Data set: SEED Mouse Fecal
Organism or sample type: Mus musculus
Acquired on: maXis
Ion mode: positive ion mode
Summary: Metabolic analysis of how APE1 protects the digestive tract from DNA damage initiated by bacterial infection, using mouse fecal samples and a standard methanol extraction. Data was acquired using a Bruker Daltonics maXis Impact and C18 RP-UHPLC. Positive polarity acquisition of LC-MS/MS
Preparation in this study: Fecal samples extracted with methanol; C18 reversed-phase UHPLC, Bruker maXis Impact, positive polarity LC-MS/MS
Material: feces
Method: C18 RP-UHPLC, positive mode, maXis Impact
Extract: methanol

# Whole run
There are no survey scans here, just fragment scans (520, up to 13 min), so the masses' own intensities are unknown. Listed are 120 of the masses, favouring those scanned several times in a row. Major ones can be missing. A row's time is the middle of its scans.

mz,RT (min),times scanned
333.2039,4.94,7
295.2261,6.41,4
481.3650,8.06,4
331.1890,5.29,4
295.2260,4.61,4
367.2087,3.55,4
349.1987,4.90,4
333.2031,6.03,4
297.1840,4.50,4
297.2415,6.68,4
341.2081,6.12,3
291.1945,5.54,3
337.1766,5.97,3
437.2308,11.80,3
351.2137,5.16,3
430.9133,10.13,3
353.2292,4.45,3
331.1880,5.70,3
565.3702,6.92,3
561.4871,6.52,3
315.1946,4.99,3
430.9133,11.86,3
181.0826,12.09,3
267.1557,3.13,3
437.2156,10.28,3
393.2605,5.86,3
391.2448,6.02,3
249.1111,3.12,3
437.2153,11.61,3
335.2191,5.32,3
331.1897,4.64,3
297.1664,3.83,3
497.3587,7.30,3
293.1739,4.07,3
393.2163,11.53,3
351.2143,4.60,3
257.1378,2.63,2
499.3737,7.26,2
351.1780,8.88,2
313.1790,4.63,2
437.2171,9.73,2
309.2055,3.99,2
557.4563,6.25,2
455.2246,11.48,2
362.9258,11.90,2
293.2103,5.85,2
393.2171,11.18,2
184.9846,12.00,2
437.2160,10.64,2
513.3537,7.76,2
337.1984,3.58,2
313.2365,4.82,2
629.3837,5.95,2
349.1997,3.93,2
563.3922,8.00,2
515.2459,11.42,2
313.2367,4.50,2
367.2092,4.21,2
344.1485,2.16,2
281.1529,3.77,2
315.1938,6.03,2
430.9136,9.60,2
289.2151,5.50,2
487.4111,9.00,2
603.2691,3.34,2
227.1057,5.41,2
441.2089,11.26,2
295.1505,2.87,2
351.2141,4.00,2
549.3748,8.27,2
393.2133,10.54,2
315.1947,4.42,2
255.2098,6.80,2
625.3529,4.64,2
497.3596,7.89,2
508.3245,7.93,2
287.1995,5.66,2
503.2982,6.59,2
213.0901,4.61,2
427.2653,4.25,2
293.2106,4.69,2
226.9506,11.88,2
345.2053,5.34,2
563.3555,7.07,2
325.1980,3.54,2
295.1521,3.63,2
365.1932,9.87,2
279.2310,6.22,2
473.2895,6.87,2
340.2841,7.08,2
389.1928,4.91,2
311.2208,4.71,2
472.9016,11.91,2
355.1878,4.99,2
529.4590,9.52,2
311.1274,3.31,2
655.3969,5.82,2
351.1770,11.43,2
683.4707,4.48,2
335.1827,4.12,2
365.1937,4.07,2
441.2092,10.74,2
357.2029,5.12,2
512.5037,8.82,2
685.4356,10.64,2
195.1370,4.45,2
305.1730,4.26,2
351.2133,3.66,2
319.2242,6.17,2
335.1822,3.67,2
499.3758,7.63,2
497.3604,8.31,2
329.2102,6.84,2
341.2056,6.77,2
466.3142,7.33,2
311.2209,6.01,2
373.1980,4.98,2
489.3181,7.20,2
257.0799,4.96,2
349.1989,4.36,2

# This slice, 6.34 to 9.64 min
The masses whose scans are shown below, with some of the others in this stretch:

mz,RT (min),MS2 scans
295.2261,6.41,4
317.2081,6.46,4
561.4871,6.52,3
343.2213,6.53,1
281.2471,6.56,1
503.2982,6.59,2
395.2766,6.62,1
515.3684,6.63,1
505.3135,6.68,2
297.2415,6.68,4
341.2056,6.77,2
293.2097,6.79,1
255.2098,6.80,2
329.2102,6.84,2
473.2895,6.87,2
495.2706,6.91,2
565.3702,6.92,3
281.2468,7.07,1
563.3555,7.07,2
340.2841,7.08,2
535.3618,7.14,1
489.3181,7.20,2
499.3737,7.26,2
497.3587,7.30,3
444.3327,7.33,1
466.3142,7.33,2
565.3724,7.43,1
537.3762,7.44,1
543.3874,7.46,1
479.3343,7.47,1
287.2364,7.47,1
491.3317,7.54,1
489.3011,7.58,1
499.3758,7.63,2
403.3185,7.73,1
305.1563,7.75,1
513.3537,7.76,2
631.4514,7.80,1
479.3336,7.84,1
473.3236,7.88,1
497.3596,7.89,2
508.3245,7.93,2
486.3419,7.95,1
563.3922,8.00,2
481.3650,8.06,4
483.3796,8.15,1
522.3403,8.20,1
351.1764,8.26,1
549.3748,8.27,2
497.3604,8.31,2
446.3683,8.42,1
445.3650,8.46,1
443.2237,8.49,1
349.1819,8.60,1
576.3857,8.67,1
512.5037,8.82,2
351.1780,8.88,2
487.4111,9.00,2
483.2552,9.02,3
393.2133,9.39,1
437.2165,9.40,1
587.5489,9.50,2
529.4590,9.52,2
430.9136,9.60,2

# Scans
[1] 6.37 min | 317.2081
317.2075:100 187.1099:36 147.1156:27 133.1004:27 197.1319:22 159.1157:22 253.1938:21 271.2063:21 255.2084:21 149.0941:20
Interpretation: The ion is C18H30NaO3+. (p = 0.98) Class: Fatty Acyls. Another ion of the same compound would help confirm this.

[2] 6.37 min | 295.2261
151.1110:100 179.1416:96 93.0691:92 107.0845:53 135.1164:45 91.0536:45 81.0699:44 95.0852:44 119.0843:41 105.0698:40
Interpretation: Fragments: 179.1416 C12H19O+, 151.1110 C10H15O+, 107.0845 C8H11+, 93.0691 C7H9+. Ion C18H31O3+, likely [M+H]+ of C18H30O3; structure open. (p = 0.81)

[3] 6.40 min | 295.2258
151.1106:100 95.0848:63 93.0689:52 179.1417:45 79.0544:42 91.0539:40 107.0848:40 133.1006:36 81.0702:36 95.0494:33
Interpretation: Peaks explained: 179.1417 C12H19O+, 151.1106 C10H15O+, 95.0848 C7H11+, 93.0689 C7H9+, 91.0539 C7H7+, 79.0544 C6H7+. Ion C18H31O3+, likely [M+H]+ of C18H30O3; structure open. (p = 0.91)

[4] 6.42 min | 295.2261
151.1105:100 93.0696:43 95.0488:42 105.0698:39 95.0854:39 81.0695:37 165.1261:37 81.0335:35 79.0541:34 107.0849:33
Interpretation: Probably FA 18:3;O, C18H30O3, as [M+H]+. (p = 0.70)

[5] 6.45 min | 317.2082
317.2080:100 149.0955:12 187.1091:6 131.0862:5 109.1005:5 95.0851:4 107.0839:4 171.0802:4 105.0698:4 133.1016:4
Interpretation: A weak lead: FA 18:3;O, C18H30O3, [M+Na]+. Another ion of the same compound would help confirm this. (p = 0.66)

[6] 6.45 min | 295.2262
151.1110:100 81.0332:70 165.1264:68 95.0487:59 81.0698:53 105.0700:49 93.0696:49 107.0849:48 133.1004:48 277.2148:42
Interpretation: Precursor loses H2O to 277.2148. Assigned ions: 151.1110 C10H15O+, 81.0332 C5H5O+. Probably FA 18:3;O, C18H30O3, as [M+H]+. (p = 0.70)

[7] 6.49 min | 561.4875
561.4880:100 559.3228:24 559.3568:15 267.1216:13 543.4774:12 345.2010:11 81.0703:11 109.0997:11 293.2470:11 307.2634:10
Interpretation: No annotation.

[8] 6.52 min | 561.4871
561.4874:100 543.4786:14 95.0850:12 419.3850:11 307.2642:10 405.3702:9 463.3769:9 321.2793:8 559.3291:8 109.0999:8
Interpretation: Best ion formula, uncertain: C36H65O4+. The call may need more than this one scan.

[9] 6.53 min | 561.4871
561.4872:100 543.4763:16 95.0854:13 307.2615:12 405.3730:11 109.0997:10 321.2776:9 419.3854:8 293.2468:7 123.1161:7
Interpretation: Precursor loses H2O to 543.4763. Fragment formulas: 419.3854 C28H51O2+, 321.2776 C21H37O2+, 307.2615 C20H35O2+, 293.2468 C19H33O2+, 109.0997 C8H13+, 95.0854 C7H11+. Best ion formula, uncertain: C36H65O4+. (p = 0.76) Class: Fatty Acyls.

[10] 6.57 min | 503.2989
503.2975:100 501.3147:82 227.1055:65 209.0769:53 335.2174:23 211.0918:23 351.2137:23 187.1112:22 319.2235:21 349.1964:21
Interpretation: Unassigned.

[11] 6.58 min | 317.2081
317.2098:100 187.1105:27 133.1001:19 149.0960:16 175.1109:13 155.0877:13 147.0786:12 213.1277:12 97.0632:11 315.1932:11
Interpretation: Unassigned.

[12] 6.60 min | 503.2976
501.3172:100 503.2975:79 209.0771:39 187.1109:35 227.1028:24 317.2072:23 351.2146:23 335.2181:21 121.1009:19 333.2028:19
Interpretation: Not annotated.

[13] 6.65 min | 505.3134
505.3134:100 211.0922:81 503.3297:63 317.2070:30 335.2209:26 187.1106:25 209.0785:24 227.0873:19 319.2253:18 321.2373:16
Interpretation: Best ion formula, uncertain: C27H46NaO7+. A better scan would help confirm this. (p = 0.80)

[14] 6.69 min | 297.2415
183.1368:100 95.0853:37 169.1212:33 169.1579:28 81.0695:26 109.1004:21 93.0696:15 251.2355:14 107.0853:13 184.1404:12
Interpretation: Assigned product ions: 183.1368 C11H19O2+, 169.1212 C10H17O2+, 95.0853 C7H11+. Best ion formula, uncertain: C18H33O3+. (p = 0.90)

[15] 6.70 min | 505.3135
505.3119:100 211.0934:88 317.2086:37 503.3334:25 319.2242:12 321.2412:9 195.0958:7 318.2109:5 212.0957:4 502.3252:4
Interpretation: Fragments: 321.2412 C20H33O3+, 319.2242 C20H31O3+, 317.2086 C20H29O3+, 211.0934 C9H16NaO4+. Best ion formula, uncertain: C27H46NaO7+. (p = 0.87)

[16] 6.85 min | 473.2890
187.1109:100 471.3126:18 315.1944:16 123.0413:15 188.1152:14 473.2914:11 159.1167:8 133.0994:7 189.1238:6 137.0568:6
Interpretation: Assigned ions: 315.1944 C20H27O3+, 187.1109 C13H15O+, 159.1167 C12H15+. Best ion formula, uncertain: C28H41O6+. (p = 0.76)

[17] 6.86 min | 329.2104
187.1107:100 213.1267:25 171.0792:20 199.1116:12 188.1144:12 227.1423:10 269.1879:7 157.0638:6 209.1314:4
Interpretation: Fragment formulas: 213.1267 C15H17O+, 187.1107 C13H15O+. Tentatively methyl 7-oxodehydroabietate, COC(=O)C1(C)CCCC2(C)c3ccc(C(C)C)cc3C(=O)CC12 (C21H28O3, [M+H]+). (p = 0.54). Class: Prenol lipids.
Possible structures for C21H28O3 [M+H]+ (probability): methyl 7-oxodehydroabietate, COC(=O)C1(C)CCCC2(C)c3ccc(C(C)C)cc3C(=O)CC12: 54%; Cc1c(C(C)C)ccc2c1C(=O)CC1C(C)(C(=O)O)CCCC21C: 4%; not listed: 42%

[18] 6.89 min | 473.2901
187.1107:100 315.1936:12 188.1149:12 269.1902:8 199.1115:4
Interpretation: Best ion formula, uncertain: C28H41O6+. A better scan would help confirm this. (p = 0.74)

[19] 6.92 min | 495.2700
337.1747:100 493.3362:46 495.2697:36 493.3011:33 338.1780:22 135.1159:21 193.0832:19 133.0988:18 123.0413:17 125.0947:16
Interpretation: Best ion formula, uncertain: C28H40NaO6+. (p = 0.72)

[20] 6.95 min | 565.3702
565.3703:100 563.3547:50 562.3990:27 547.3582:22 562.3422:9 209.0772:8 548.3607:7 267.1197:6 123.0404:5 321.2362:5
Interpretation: Precursor loses H2O to 547.3582.

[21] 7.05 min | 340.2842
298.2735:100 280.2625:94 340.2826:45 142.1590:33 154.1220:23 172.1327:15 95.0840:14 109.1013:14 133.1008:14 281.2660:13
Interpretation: Precursor loses C2H2O to 298.2735, C2H4O2 to 280.2625. By mass alone: 172.1327 C9H18NO2+, 154.1220 C9H16NO+.

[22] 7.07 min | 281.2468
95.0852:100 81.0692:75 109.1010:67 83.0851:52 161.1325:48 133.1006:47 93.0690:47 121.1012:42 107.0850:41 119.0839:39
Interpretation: Peaks explained: 109.1010 C8H13+, 95.0852 C7H11+, 83.0851 C6H11+, 81.0692 C6H9+. The ion is C18H33O2+. (p = 1.00)

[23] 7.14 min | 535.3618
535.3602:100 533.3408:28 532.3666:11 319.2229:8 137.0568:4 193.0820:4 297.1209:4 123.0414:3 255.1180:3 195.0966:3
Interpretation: Unassigned.

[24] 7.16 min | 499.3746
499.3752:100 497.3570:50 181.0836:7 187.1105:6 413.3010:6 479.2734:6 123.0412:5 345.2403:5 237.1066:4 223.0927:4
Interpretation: Peaks explained: 345.2403 C22H33O3+, 223.0927 C10H16NaO4+, 187.1105 C13H15O+. Best ion formula, uncertain: C30H52NaO4+.

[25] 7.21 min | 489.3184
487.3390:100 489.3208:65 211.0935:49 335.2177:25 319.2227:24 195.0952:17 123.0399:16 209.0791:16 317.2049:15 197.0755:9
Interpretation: No annotation.

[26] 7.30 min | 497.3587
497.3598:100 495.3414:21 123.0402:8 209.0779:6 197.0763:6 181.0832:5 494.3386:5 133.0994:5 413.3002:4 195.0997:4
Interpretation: Assigned product ions: 209.0779 C9H14NaO4+, 197.0763 C8H14NaO4+. Best ion formula, uncertain: C30H50NaO4+. (p = 0.67)

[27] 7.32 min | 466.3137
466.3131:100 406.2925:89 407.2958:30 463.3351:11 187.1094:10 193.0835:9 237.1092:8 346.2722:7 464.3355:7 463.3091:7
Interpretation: Precursor loses C2H4O2 to 406.2925. Best ion formula, uncertain: C26H44NO6+. A better scan would help confirm this. (p = 0.79)

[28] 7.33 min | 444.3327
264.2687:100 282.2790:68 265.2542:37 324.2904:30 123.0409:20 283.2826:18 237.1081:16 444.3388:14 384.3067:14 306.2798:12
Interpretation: Precursor loses C6H10O5 to 282.2790, C6H12O6 to 264.2687.

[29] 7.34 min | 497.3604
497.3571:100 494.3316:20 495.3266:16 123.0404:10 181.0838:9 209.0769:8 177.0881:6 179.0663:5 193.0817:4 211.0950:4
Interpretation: Unassigned.

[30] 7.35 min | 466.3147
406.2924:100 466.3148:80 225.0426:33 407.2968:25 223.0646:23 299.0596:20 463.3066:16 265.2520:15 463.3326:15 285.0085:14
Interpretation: Precursor loses C2H4O2 to 406.2924. Assigned ions: 406.2924 C24H40NO4+, 265.2520 C18H33O+. Best ion formula, uncertain: C26H44NO6+.

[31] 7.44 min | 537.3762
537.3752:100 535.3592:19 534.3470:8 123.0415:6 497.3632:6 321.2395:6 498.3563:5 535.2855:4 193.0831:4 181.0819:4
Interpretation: Unknown.

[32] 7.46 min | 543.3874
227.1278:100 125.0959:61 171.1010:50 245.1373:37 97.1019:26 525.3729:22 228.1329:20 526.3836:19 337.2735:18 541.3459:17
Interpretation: Fragments: 245.1373 C12H21O5+, 171.1010 C9H15O3+, 125.0959 C8H13O+. Ion C30H55O8+, likely [M+H]+ of C30H54O8; structure open.

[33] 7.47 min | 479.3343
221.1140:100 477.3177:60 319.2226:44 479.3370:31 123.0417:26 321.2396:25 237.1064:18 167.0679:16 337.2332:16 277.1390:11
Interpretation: Best ion formula, uncertain: C28H47O6+. The call may need more than this one scan. Some main peaks are unassigned, so the spectrum may be mixed.

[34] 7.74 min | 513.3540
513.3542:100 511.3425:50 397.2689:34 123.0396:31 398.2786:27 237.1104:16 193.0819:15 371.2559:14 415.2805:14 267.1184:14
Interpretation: No confident match or formula.

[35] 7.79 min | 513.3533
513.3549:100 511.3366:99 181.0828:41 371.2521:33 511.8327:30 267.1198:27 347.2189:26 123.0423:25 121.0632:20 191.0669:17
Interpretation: Best ion formula, uncertain: C30H50NaO5+.

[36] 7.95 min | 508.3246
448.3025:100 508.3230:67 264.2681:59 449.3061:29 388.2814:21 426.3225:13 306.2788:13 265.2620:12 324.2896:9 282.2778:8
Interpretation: Precursor loses C2H4O2 to 448.3025. Assigned product ions: 282.2778 C18H36NO+, 264.2681 C18H34N+. [M+Na]+ of C26H47NO7; a weak lead is [(2S,3S,4R)-2-acetamido-3,4-diacetyloxyoctadecyl] acetate, CCCCCCCCCCCCCCC(OC(C)=O)C(OC(C)=O)C(COC(C)=O)NC(C)=O or something close to it. (p = 0.50). Class: Carboxylic acids and derivatives.
Possible structures for C26H47NO7 [M+Na]+ (probability): [(2S,3S,4R)-2-acetamido-3,4-diacetyloxyoctadecyl] acetate, CCCCCCCCCCCCCCC(OC(C)=O)C(OC(C)=O)C(COC(C)=O)NC(C)=O: 33%; CC(=O)NC(COC(C)=O)C(OC(C)=O)C(CCCCCCCCCCCC(C)C)OC(C)=O (in silico): 7%; [(2R,3R,6S)-2-acetamido-3,6-diacetyloxyoctadecyl] acetate, CCCCCCCCCCCCC(CCC(OC(C)=O)C(COC(C)=O)NC(C)=O)OC(C)=O: 5%; not listed: 55%

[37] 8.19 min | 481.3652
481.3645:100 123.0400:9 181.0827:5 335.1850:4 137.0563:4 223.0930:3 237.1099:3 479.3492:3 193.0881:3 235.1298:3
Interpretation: Unknown.

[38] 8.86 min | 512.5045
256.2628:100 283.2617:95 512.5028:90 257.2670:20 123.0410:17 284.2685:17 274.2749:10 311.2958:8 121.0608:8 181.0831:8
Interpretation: Fragments: 283.2617 C18H35O2+, 256.2628 C16H34NO+. Best ion formula, uncertain: C32H66NO3+. (p = 0.65)

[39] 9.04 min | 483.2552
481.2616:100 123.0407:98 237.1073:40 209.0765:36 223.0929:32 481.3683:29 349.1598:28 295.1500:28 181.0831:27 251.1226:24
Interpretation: No annotation.

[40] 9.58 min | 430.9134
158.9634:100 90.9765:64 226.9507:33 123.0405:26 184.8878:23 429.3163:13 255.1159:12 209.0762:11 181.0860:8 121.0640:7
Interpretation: Likely salt cluster ion. (p = 0.80)

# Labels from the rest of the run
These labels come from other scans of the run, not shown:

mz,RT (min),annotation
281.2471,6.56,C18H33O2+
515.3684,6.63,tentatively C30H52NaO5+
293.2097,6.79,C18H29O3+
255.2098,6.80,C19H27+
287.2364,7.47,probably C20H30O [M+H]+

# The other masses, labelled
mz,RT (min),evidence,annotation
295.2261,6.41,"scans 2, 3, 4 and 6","likely FA 18:3;O, C18H30O3 [M+H]+"
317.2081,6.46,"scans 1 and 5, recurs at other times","tentatively FA 18:3;O, C18H30O3 [M+Na]+ (perhaps background, or a peak's tail)"
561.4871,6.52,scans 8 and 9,tentatively C36H65O4+
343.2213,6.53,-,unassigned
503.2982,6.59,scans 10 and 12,unassigned
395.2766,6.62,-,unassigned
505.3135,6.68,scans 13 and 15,tentatively C27H46NaO7+
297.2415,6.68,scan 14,tentatively C18H33O3+
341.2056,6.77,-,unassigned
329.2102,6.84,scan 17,"tentatively methyl 7-oxodehydroabietate, C21H28O3 [M+H]+"
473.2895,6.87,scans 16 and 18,tentatively C28H41O6+
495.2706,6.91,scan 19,tentatively C28H40NaO6+
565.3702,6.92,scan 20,unassigned
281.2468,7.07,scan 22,C18H33O2+
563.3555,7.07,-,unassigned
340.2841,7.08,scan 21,unassigned
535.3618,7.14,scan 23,unassigned
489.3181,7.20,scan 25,unassigned
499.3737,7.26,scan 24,tentatively C30H52NaO4+
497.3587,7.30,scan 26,tentatively C30H50NaO4+
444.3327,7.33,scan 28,unassigned
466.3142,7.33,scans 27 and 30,tentatively C26H44NO6+
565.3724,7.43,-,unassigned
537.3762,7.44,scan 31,unassigned
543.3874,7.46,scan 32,probably C30H54O8 [M+H]+
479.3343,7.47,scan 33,tentatively C28H47O6+ (the spectrum may be mixed)
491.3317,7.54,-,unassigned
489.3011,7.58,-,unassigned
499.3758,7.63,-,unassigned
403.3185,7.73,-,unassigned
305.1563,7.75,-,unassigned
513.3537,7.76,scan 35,tentatively C30H50NaO5+
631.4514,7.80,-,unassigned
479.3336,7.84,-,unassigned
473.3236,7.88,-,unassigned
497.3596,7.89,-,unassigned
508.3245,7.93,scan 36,"tentatively [(2S,3S,4R)-2-acetamido-3,4-diacetyloxyoctadecyl] acetate or an isomer, C26H47NO7 [M+Na]+"
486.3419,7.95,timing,probably [M+H]+ of the molecule that gives 508.3245 (C26H47NO7)
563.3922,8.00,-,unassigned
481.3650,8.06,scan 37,unassigned
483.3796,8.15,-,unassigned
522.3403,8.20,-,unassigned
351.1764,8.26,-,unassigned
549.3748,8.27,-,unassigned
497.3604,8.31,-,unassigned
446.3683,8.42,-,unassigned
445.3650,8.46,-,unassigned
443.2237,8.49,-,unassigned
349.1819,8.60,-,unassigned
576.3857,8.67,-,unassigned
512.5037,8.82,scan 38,tentatively C32H66NO3+
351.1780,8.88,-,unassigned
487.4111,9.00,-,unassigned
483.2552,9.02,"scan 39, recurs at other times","unassigned (perhaps background, or a peak's tail)"
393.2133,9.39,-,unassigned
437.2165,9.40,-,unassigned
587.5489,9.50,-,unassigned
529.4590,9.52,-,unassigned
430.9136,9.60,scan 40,probably a salt cluster ion

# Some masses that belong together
- At 7.93 min, 2 masses probably come from one molecule, tentatively [(2S,3S,4R)-2-acetamido-3,4-diacetyloxyoctadecyl] acetate or an isomer (C26H47NO7): 508.3245 [M+Na]+ and 486.3419 [M+H]+.